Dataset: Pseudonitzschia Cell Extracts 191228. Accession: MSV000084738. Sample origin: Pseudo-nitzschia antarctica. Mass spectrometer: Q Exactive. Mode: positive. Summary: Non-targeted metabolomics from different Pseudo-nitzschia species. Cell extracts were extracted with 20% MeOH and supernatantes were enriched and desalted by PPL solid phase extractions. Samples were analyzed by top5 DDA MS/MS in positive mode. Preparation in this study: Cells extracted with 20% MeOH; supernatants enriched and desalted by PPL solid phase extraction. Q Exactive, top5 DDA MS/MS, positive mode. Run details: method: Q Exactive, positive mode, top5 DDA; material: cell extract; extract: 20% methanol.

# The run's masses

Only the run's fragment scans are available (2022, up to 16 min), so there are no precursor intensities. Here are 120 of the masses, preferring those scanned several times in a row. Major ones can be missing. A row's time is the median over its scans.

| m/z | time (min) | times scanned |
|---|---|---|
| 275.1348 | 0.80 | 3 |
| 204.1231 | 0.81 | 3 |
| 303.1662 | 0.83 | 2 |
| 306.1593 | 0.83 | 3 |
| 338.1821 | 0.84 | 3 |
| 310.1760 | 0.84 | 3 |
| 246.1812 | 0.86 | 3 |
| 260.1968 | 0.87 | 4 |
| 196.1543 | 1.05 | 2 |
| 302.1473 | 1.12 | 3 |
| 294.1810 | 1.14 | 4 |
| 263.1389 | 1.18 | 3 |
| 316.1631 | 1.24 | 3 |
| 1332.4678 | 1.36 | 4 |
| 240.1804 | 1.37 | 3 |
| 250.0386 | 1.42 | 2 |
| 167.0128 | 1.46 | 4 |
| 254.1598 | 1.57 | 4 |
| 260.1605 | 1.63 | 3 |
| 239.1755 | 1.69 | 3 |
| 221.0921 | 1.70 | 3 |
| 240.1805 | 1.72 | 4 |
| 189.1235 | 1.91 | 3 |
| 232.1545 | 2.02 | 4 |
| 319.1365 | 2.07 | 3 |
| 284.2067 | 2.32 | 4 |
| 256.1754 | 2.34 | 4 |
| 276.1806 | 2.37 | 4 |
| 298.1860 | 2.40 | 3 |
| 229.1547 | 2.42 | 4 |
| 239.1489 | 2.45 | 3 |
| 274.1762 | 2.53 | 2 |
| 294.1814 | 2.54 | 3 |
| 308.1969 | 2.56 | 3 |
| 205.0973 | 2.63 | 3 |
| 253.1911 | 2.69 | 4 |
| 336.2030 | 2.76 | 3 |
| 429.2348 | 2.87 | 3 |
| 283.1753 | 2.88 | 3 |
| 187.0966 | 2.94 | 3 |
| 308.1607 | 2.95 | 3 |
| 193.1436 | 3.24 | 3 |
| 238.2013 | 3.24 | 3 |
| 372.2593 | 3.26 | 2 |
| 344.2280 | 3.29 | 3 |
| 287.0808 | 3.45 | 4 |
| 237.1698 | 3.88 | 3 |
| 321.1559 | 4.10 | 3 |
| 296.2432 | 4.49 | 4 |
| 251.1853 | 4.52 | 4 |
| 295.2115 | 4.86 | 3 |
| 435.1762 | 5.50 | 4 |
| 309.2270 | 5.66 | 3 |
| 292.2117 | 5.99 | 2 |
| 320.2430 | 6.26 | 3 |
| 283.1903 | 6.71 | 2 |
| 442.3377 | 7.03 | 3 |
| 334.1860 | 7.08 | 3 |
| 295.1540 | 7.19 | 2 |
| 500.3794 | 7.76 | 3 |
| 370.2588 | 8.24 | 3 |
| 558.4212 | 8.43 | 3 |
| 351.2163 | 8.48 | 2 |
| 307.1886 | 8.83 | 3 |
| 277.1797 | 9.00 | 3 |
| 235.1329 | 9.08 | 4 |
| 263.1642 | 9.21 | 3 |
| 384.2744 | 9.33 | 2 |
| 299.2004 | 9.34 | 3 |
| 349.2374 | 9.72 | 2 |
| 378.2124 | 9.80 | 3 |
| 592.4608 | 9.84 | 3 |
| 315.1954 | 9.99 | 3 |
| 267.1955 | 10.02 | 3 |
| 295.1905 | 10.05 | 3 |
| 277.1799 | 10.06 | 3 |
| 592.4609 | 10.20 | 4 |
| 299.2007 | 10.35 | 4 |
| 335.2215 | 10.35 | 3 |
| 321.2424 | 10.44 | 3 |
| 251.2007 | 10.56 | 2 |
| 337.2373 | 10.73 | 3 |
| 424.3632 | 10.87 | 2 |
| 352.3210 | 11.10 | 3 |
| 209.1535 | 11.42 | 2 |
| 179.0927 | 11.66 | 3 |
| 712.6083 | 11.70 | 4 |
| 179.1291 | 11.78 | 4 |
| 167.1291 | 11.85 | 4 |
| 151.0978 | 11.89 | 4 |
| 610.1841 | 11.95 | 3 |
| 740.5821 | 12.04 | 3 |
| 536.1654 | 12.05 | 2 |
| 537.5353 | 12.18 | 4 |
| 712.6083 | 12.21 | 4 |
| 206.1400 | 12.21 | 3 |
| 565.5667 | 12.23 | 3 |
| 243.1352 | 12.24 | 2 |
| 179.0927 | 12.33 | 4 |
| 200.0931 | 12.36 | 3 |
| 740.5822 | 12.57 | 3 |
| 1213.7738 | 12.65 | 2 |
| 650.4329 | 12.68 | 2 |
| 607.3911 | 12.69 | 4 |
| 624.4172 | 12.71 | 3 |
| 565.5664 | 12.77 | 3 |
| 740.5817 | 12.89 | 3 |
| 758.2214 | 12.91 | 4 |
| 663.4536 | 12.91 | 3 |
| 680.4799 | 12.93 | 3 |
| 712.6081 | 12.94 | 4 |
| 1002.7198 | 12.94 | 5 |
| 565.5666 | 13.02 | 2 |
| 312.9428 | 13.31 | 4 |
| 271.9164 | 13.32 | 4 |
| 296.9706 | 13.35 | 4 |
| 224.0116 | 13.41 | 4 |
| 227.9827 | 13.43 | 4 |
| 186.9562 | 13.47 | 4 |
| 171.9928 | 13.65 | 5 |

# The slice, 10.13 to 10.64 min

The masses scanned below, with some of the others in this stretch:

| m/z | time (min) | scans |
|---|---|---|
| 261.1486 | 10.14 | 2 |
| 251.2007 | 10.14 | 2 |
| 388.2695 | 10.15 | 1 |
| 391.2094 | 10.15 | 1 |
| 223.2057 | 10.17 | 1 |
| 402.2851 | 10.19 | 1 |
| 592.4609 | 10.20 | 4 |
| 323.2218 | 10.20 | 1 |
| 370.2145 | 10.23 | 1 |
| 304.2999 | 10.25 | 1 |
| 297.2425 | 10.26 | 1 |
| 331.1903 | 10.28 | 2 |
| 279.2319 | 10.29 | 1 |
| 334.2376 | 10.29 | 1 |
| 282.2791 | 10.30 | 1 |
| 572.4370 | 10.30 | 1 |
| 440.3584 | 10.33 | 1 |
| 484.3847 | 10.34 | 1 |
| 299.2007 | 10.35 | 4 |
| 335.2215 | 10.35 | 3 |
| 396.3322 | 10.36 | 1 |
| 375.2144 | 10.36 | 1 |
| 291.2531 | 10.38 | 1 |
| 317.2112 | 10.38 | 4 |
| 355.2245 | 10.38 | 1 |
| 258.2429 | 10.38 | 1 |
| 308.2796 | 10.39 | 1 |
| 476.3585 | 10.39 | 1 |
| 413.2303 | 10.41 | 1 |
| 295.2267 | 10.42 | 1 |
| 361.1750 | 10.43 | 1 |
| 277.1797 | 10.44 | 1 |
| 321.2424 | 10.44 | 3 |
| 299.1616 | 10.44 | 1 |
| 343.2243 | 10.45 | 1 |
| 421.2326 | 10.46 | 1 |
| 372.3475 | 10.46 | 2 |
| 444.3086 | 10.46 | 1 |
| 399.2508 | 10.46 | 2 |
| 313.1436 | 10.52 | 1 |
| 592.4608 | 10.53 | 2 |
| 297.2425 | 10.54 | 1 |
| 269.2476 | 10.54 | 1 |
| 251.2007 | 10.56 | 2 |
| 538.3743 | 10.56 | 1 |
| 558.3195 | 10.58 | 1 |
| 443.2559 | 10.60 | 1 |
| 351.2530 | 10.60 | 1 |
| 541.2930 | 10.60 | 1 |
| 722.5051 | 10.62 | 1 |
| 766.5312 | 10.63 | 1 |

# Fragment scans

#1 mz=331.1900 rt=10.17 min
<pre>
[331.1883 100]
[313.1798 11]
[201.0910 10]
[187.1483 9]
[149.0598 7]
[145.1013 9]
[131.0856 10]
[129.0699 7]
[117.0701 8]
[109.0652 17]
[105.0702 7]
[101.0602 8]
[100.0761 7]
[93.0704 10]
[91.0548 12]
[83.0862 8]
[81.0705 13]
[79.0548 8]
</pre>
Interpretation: Neutral losses: H2O to 313.1798. Small ions: 145.1013 C11H13+, 131.0856 C10H11+, 129.0699 C10H9+, 117.0701 C9H9+, 109.0652 C7H9O+, 105.0702 C8H9+, 101.0602 C5H9O2+, 100.0761 C5H10NO+, 93.0704 C7H9+, 91.0548 C7H7+, 83.0862 C6H11+, 81.0705 C6H9+, 79.0548 C6H7+. Often a marker: 91.0548 (benzyl or tropylium); isomers are possible. No formula scored well. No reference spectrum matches.

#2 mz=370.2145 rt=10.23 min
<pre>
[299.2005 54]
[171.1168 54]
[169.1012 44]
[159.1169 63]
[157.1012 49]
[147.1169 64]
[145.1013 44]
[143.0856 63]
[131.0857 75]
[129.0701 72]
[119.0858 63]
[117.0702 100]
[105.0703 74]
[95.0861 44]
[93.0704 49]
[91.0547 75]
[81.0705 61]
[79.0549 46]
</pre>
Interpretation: Small ions: 171.1168 C13H15+, 169.1012 C13H13+, 159.1169 C12H15+, 157.1012 C12H13+, 147.1169 C11H15+, 145.1013 C11H13+, 143.0856 C11H11+, 131.0857 C10H11+, 129.0701 C10H9+, 119.0858 C9H11+, 117.0702 C9H9+, 105.0703 C8H9+, 95.0861 C7H11+, 93.0704 C7H9+, 91.0547 C7H7+, 81.0705 C6H9+, 79.0549 C6H7+. Often a marker: 91.0547 (benzyl or tropylium); isomers are possible. Ranked ion formulas (unconfirmed): C19H33NO4P+ 0.14. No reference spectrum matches.

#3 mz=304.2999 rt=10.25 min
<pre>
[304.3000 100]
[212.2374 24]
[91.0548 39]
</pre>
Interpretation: Ion formula C21H38N+; adduct and structure open. Likely class: Benzene and substituted derivatives.
Annotated peaks: m/z 304.3000 C21H38N+ precursor; m/z 212.2374 C14H30N+ (loss of C7H8); m/z 91.0548 C7H7+

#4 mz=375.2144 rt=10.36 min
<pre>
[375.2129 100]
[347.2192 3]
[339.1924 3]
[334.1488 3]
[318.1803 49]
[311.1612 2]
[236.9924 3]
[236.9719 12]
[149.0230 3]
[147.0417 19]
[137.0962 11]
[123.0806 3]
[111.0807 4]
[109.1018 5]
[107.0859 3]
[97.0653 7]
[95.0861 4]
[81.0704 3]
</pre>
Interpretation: Small ions: 137.0962 C9H13O+, 123.0806 C8H11O+, 111.0807 C7H11O+, 109.1018 C8H13+, 107.0859 C8H11+, 97.0653 C6H9O+, 95.0861 C7H11+, 81.0704 C6H9+. Ranked ion formulas (unconfirmed): C20H32NaO5+ 0.09. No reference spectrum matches.

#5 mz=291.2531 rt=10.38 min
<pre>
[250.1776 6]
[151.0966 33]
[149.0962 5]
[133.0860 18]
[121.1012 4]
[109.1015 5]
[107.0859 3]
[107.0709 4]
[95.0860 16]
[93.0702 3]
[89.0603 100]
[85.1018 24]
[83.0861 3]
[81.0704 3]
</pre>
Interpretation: C16H35O4+; most likely C16H34O4 as [M+H]+. No structure assigned. Likely class: Organooxygen compounds.
Annotated peaks: m/z 151.0966 C6H15O4+; m/z 109.1015 C8H13+; m/z 107.0709 C4H11O3+; m/z 95.0860 C7H11+; m/z 85.1018 C6H13+

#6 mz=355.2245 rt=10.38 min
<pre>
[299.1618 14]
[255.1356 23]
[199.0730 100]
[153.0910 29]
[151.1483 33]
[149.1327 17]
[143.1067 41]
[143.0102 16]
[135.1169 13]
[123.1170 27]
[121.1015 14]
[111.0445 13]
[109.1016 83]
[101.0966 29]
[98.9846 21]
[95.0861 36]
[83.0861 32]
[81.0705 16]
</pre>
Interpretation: C16H36O6P+; most likely C16H35O6P as [M+H]+. No structure assigned.
Annotated peaks: m/z 299.1618 C12H28O6P+ (loss of C4H8); m/z 255.1356 C10H24O5P+; m/z 199.0730 C6H16O5P+; m/z 153.0910 C9H13O2+; m/z 151.1483 C11H19+; m/z 149.1327 C11H17+; m/z 143.1067 C8H15O2+; m/z 143.0102 C2H8O5P+; m/z 135.1169 C10H15+; m/z 123.1170 C9H15+; m/z 121.1015 C9H13+; m/z 111.0445 C6H7O2+; m/z 109.1016 C8H13+; m/z 101.0966 C6H13O+; m/z 98.9846 H4O4P+; m/z 95.0861 C7H11+; m/z 83.0861 C6H11+; m/z 81.0705 C6H9+
Structure candidates for C16H35O6P [M+H]+, most likely first: CCCCOCCOP(=O)(OCCCC)OCCOCCCC (in silico): 0.21; something else: 0.79

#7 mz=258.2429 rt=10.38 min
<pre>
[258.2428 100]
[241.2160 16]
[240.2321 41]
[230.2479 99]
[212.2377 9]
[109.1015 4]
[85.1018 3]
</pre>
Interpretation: Ion formula C15H32NO2+; adduct and structure open.
Annotated peaks: m/z 258.2428 C15H32NO2+ precursor; m/z 241.2160 C15H29O2+ (loss of NH3); m/z 240.2321 C15H30NO+ (loss of H2O); m/z 230.2479 C14H32NO+ (loss of CO); m/z 212.2377 C14H30N+ (loss of CH2O2)

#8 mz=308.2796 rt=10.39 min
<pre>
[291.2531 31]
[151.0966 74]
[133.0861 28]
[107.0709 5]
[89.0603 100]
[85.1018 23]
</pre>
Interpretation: Elutes with scan 5, and the two masses fit one molecule, C16H34O4, as [M+H]+ there and [M+NH4]+ here. Tentatively 2-[2-(2-decoxyethoxy)ethoxy]ethanol, CCCCCCCCCCOCCOCCOCCO or a related isomer (C16H34O4, [M+NH4]+). Likely class: Organooxygen compounds.
Annotated peaks: m/z 291.2531 C16H35O4+ (loss of NH3); m/z 151.0966 C6H15O4+; m/z 107.0709 C4H11O3+; m/z 85.1018 C6H13+

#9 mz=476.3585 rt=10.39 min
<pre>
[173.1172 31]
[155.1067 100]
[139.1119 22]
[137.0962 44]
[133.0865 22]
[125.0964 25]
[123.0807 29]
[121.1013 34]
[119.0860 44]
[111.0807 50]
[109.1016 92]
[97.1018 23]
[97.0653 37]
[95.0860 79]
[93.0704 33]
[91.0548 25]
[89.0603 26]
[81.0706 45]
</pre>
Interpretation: Tentative composition C25H50NO7+.
Annotated peaks: m/z 173.1172 C9H17O3+; m/z 155.1067 C9H15O2+; m/z 139.1119 C9H15O+; m/z 137.0962 C9H13O+; m/z 125.0964 C8H13O+; m/z 123.0807 C8H11O+; m/z 121.1013 C9H13+; m/z 119.0860 C9H11+; m/z 111.0807 C7H11O+; m/z 109.1016 C8H13+; m/z 97.1018 C7H13+; m/z 97.0653 C6H9O+; m/z 95.0860 C7H11+; m/z 93.0704 C7H9+; m/z 91.0548 C7H7+; m/z 81.0706 C6H9+

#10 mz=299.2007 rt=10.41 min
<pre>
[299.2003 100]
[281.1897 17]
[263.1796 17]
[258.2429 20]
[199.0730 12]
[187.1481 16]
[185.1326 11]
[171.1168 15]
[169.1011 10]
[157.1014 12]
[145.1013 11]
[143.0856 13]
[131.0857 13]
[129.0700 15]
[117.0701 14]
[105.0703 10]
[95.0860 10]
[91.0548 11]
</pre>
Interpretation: Ion formula C20H27O2+; adduct and structure open.
Annotated peaks: m/z 299.2003 C20H27O2+ precursor; m/z 263.1796 C20H23+ (loss of 2 H2O); m/z 187.1481 C14H19+; m/z 185.1326 C14H17+; m/z 171.1168 C13H15+; m/z 169.1011 C13H13+; m/z 157.1014 C12H13+; m/z 145.1013 C11H13+; m/z 143.0856 C11H11+; m/z 131.0857 C10H11+; m/z 129.0700 C10H9+; m/z 117.0701 C9H9+; m/z 105.0703 C8H9+; m/z 95.0860 C7H11+; m/z 91.0548 C7H7+

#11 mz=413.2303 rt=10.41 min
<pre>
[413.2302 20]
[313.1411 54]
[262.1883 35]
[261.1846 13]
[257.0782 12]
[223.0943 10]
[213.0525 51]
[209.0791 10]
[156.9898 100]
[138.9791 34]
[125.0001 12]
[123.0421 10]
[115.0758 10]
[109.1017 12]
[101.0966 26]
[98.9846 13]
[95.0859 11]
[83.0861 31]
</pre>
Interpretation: C18H38O8P+; most likely C18H37O8P as [M+H]+. No structure assigned.
Annotated peaks: m/z 413.2302 C18H38O8P+ precursor; m/z 313.1411 C12H26O7P+; m/z 213.0525 C6H14O6P+; m/z 156.9898 C2H6O6P+; m/z 138.9791 C2H4O5P+; m/z 125.0001 C2H6O4P+; m/z 115.0758 C6H11O2+; m/z 109.1017 C8H13+; m/z 101.0966 C6H13O+; m/z 98.9846 H4O4P+; m/z 95.0859 C7H11+; m/z 83.0861 C6H11+
Structure candidates for C18H37O8P [M+H]+, most likely first: CCCCOCCOP(=O)(OCCOCCCC)OCC(=O)OCCCC (in silico): 0.17; something else: 0.83

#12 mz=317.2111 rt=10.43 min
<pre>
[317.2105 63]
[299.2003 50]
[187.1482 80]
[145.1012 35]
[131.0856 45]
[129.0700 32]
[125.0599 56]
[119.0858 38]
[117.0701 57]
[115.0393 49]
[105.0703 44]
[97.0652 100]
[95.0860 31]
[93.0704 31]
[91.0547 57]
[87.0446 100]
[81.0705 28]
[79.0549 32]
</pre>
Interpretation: Ion formula C20H29O3+; adduct and structure open.
Annotated peaks: m/z 317.2105 C20H29O3+ precursor; m/z 187.1482 C14H19+; m/z 145.1012 C11H13+; m/z 131.0856 C10H11+; m/z 129.0700 C10H9+; m/z 125.0599 C7H9O2+; m/z 119.0858 C9H11+; m/z 117.0701 C9H9+; m/z 115.0393 C5H7O3+; m/z 105.0703 C8H9+; m/z 97.0652 C6H9O+; m/z 95.0860 C7H11+; m/z 93.0704 C7H9+; m/z 91.0547 C7H7+; m/z 87.0446 C4H7O2+; m/z 81.0705 C6H9+; m/z 79.0549 C6H7+

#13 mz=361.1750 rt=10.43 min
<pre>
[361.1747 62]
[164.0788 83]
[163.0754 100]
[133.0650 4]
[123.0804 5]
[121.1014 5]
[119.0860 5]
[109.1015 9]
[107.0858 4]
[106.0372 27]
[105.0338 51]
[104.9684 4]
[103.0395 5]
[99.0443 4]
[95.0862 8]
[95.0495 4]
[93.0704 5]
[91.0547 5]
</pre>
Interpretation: Small ions: 119.0860 C9H11+, 109.1015 C8H13+, 95.0862 C7H11+, 91.0547 C7H7+. No formula scored well. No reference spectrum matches.

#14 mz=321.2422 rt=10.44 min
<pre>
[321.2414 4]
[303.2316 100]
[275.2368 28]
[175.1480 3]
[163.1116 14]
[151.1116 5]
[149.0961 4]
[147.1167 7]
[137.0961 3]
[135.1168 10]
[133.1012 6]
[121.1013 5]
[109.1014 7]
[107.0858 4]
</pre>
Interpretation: C20H33O3+; most likely C20H32O3 as [M+H]+. No structure assigned.

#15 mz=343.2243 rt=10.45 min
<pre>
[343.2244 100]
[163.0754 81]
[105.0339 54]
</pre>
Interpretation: Appears at about the same time as scan 14, and the two masses fit one molecule, C20H32O3, as [M+H]+ there and [M+Na]+ here. Tentatively 12,15-Epoxy-13,14-dimethyloctadeca-12,14,16-trienoic acid, CC=Cc1oc(CCCCCCCCCCC(=O)O)c(C)c1C or a related isomer (C20H32O3, [M+Na]+). This ion alone may not settle the call.
Annotated peaks: m/z 343.2244 C20H32NaO3+ precursor; m/z 163.0754 C10H11O2+; m/z 105.0339 C7H5O+

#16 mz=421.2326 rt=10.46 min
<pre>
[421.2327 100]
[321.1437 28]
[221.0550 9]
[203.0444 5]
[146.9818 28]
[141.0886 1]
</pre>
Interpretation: C18H39NaO7P+; most likely C18H39O7P as [M+Na]+. No structure assigned. Likely class: Organic phosphoric acids and derivatives.
Annotated peaks: m/z 421.2327 C18H39NaO7P+ precursor; m/z 321.1437 C12H27NaO6P+; m/z 221.0550 C6H15NaO5P+; m/z 203.0444 C6H13NaO4P+; m/z 146.9818 C2H5NaO4P+; m/z 141.0886 C6H14NaO2+
Structure candidates for C18H39O7P [M+Na]+, most likely first: Tri(butoxyethyl)phosphate, CCCCOCCOP(=O)(OCCOCCCC)OCCOCCCC: 0.17; something else: 0.83

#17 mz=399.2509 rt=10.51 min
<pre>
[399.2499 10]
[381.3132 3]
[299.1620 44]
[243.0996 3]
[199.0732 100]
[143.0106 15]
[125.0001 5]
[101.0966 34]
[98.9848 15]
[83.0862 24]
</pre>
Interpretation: Appears at about the same time as scan 16, and together they fit one molecule, C18H39O7P, as [M+Na]+ there and [M+H]+ here. Tri(butoxyethyl)phosphate, C18H39O7P, [M+H]+, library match (level 2). SMILES CCCCOCCOP(=O)(OCCOCCCC)OCCOCCCC No standard was run, so an isomer is possible. (Organic acids and derivatives / Organic phosphoric acids and derivatives).
Annotated peaks: m/z 399.2499 C18H40O7P+ precursor; m/z 299.1620 C12H28O6P+; m/z 243.0996 C8H20O6P+; m/z 199.0732 C6H16O5P+; m/z 143.0106 C2H8O5P+; m/z 125.0001 C2H6O4P+; m/z 101.0966 C6H13O+; m/z 98.9848 H4O4P+; m/z 83.0862 C6H11+

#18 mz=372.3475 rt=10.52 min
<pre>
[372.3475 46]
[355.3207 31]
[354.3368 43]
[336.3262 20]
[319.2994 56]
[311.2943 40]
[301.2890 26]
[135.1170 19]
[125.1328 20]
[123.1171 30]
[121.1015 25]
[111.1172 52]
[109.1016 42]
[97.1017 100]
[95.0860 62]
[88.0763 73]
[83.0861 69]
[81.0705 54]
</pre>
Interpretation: Ion formula C22H46NO3+; adduct and structure open.
Annotated peaks: m/z 372.3475 C22H46NO3+ precursor; m/z 355.3207 C22H43O3+ (loss of NH3); m/z 354.3368 C22H44NO2+ (loss of H2O); m/z 336.3262 C22H42NO+ (loss of 2 H2O); m/z 319.2994 C22H39O+ (loss of 2 H2O + NH3); m/z 301.2890 C22H37+; m/z 135.1170 C10H15+; m/z 125.1328 C9H17+; m/z 123.1171 C9H15+; m/z 121.1015 C9H13+; m/z 111.1172 C8H15+; m/z 109.1016 C8H13+; m/z 97.1017 C7H13+; m/z 95.0860 C7H11+; m/z 88.0763 C4H10NO+; m/z 83.0861 C6H11+; m/z 81.0705 C6H9+

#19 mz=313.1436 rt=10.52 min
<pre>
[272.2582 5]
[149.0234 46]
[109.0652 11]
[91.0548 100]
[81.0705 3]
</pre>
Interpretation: [M+H]+ of C19H20O4: Benzyl butyl phthalate, CCCCOC(=O)c1ccccc1C(=O)OCc1ccccc1, or an isomer much like it. Likely class: Benzene and substituted derivatives.
Annotated peaks: m/z 149.0234 C8H5O3+; m/z 109.0652 C7H9O+; m/z 91.0548 C7H7+

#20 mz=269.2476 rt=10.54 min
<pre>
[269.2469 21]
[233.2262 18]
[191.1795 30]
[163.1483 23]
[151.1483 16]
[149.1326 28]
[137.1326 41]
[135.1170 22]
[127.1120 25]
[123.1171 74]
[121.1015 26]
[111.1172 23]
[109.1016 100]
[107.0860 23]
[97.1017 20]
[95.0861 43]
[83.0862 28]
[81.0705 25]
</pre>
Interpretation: C17H33O2+; most likely C17H32O2 as [M+H]+. No structure assigned.
Annotated peaks: m/z 269.2469 C17H33O2+ precursor; m/z 233.2262 C17H29+ (loss of 2 H2O); m/z 191.1795 C14H23+; m/z 151.1483 C11H19+; m/z 137.1326 C10H17+; m/z 135.1170 C10H15+; m/z 127.1120 C8H15O+; m/z 123.1171 C9H15+; m/z 121.1015 C9H13+; m/z 111.1172 C8H15+; m/z 109.1016 C8H13+; m/z 107.0860 C8H11+; m/z 97.1017 C7H13+; m/z 95.0861 C7H11+; m/z 83.0862 C6H11+; m/z 81.0705 C6H9+

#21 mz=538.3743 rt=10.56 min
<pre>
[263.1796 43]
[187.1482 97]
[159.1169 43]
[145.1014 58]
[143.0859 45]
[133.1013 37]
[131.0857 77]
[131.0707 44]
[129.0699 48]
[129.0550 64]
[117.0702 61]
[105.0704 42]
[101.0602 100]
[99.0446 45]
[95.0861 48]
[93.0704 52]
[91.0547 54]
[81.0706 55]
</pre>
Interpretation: Tentative composition C30H52NO7+.
Annotated peaks: m/z 263.1796 C20H23+; m/z 187.1482 C14H19+; m/z 159.1169 C12H15+; m/z 145.1014 C11H13+; m/z 143.0859 C11H11+; m/z 133.1013 C10H13+; m/z 131.0857 C10H11+; m/z 131.0707 C6H11O3+; m/z 129.0699 C10H9+; m/z 129.0550 C6H9O3+; m/z 117.0702 C9H9+; m/z 105.0704 C8H9+; m/z 101.0602 C5H9O2+; m/z 99.0446 C5H7O2+; m/z 95.0861 C7H11+; m/z 93.0704 C7H9+; m/z 91.0547 C7H7+; m/z 81.0706 C6H9+

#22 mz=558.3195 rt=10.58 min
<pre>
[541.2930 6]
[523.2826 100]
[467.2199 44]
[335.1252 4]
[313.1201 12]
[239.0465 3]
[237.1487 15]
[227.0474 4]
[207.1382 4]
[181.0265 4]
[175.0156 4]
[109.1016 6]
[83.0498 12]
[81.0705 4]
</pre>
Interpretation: Neutral losses: H2O + NH3 to 523.2826. Small ions: 109.1016 C8H13+, 83.0498 C5H7O+. No formula scored well. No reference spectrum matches.

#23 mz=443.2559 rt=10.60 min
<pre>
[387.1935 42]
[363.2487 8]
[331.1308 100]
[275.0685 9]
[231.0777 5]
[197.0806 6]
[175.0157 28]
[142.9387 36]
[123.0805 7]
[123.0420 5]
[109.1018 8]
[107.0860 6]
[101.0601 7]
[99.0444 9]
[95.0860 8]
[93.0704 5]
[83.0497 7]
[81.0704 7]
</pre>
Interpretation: Neutral losses: C4H8 to 387.1935. Small ions: 123.0805 C8H11O+, 109.1018 C8H13+, 107.0860 C8H11+, 101.0601 C5H9O2+, 99.0444 C5H7O2+, 95.0860 C7H11+, 93.0704 C7H9+, 83.0497 C5H7O+, 81.0704 C6H9+. No formula scored well. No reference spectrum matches.

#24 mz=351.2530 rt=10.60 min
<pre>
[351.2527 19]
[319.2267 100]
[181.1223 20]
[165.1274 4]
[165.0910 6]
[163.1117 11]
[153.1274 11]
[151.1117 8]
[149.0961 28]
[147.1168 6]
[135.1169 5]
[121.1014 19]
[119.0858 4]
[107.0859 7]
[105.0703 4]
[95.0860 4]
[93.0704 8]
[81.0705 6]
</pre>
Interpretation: C21H35O4+; most likely C21H34O4 as [M+H]+. No structure assigned.
Annotated peaks: m/z 351.2527 C21H35O4+ precursor; m/z 319.2267 C20H31O3+ (loss of CH4O); m/z 181.1223 C11H17O2+; m/z 165.0910 C10H13O2+; m/z 163.1117 C11H15O+; m/z 153.1274 C10H17O+; m/z 151.1117 C10H15O+; m/z 149.0961 C10H13O+; m/z 147.1168 C11H15+; m/z 135.1169 C10H15+; m/z 121.1014 C9H13+; m/z 107.0859 C8H11+; m/z 95.0860 C7H11+; m/z 93.0704 C7H9+; m/z 81.0705 C6H9+

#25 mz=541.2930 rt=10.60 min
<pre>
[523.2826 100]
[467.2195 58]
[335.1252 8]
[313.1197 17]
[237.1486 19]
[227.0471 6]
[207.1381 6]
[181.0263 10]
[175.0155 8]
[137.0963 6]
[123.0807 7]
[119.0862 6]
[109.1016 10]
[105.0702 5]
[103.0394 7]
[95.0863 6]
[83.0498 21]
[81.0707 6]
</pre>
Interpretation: Neutral losses: H2O to 523.2826. Small ions: 137.0963 C9H13O+, 123.0807 C8H11O+, 119.0862 C9H11+, 109.1016 C8H13+, 105.0702 C8H9+, 103.0394 C4H7O3+, 95.0863 C7H11+, 83.0498 C5H7O+. Ranked ion formulas (unconfirmed): C33H42NaO5+ 0.25. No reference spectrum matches.

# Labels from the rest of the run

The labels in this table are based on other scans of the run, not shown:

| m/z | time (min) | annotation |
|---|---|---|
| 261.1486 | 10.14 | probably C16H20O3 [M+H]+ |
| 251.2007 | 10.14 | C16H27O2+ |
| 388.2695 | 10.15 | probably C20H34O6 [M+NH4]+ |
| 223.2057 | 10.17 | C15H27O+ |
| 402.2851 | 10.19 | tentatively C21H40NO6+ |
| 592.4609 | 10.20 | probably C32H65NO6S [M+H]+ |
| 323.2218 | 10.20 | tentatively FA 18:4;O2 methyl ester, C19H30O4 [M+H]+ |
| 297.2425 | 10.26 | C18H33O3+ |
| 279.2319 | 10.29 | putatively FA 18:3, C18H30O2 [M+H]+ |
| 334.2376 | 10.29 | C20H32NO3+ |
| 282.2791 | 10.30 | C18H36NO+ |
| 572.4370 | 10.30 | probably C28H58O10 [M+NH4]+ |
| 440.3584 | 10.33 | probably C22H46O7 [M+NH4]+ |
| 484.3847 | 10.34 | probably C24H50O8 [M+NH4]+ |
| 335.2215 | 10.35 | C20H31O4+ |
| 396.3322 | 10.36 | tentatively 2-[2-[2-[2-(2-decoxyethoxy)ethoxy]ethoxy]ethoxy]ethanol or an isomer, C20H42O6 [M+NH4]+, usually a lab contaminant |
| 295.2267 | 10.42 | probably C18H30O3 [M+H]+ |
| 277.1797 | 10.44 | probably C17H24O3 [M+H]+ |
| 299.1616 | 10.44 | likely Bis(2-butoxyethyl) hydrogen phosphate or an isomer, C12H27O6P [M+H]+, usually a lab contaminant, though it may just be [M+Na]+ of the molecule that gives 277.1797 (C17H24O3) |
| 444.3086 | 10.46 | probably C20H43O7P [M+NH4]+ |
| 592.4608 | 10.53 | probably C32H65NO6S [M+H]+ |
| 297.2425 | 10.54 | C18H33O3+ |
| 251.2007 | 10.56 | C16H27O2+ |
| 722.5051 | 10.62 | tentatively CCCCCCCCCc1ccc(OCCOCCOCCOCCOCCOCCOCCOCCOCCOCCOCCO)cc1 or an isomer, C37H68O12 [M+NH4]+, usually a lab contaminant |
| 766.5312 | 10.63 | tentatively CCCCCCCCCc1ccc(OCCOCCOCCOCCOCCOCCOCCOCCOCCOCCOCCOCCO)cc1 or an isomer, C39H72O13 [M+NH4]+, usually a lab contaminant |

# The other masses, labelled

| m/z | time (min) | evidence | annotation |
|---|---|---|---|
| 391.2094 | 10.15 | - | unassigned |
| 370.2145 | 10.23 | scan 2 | unassigned |
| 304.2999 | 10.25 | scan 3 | C21H38N+ |
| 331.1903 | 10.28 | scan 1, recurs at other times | unassigned (perhaps background, or a peak's tail) |
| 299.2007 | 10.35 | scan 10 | C20H27O2+ |
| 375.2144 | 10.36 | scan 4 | unassigned |
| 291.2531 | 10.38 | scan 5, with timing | probably [M+H]+ of the molecule that gives 308.2796 (tentatively 2-[2-(2-decoxyethoxy)ethoxy]ethanol or an isomer), usually a lab contaminant |
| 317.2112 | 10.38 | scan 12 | C20H29O3+ |
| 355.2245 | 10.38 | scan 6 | probably C16H35O6P [M+H]+ |
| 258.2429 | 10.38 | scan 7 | C15H32NO2+ |
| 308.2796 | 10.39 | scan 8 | tentatively 2-[2-(2-decoxyethoxy)ethoxy]ethanol or an isomer, C16H34O4 [M+NH4]+, usually a lab contaminant |
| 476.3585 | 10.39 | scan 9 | tentatively C25H50NO7+ |
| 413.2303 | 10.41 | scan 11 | probably C18H37O8P [M+H]+ |
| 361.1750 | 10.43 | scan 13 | unassigned |
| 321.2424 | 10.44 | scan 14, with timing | probably [M+H]+ of the molecule that gives 343.2243 (C20H32O3) |
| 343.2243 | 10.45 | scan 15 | tentatively 12,15-Epoxy-13,14-dimethyloctadeca-12,14,16-trienoic acid or an isomer, C20H32O3 [M+Na]+ |
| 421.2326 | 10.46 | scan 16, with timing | probably [M+Na]+ of the molecule that gives 399.2508 (putatively Tri(butoxyethyl)phosphate), usually a lab contaminant |
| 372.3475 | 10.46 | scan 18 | C22H46NO3+ |
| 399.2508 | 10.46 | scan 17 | putatively Tri(butoxyethyl)phosphate, C18H39O7P [M+H]+, usually a lab contaminant |
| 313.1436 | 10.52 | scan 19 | Benzyl butyl phthalate or an isomer, C19H20O4 [M+H]+, usually a lab contaminant |
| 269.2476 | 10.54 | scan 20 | probably C17H32O2 [M+H]+ |
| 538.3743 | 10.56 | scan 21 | tentatively C30H52NO7+ |
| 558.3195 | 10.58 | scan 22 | unassigned |
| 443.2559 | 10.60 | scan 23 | unassigned |
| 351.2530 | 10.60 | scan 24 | probably C21H34O4 [M+H]+ |
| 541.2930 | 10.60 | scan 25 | unassigned |

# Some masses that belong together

- At 10.39 min, 2 masses probably come from one molecule, tentatively 2-[2-(2-decoxyethoxy)ethoxy]ethanol or an isomer (C16H34O4), usually a lab contaminant: 308.2796 [M+NH4]+ and 291.2531 [M+H]+.
- At 10.45 min, 2 masses probably come from one molecule, tentatively 12,15-Epoxy-13,14-dimethyloctadeca-12,14,16-trienoic acid or an isomer (C20H32O3): 343.2243 [M+Na]+ and 321.2424 [M+H]+.
- At 10.46 min, 2 masses probably come from one molecule, putatively Tri(butoxyethyl)phosphate (C18H39O7P), usually a lab contaminant: 399.2508 [M+H]+ and 421.2326 [M+Na]+.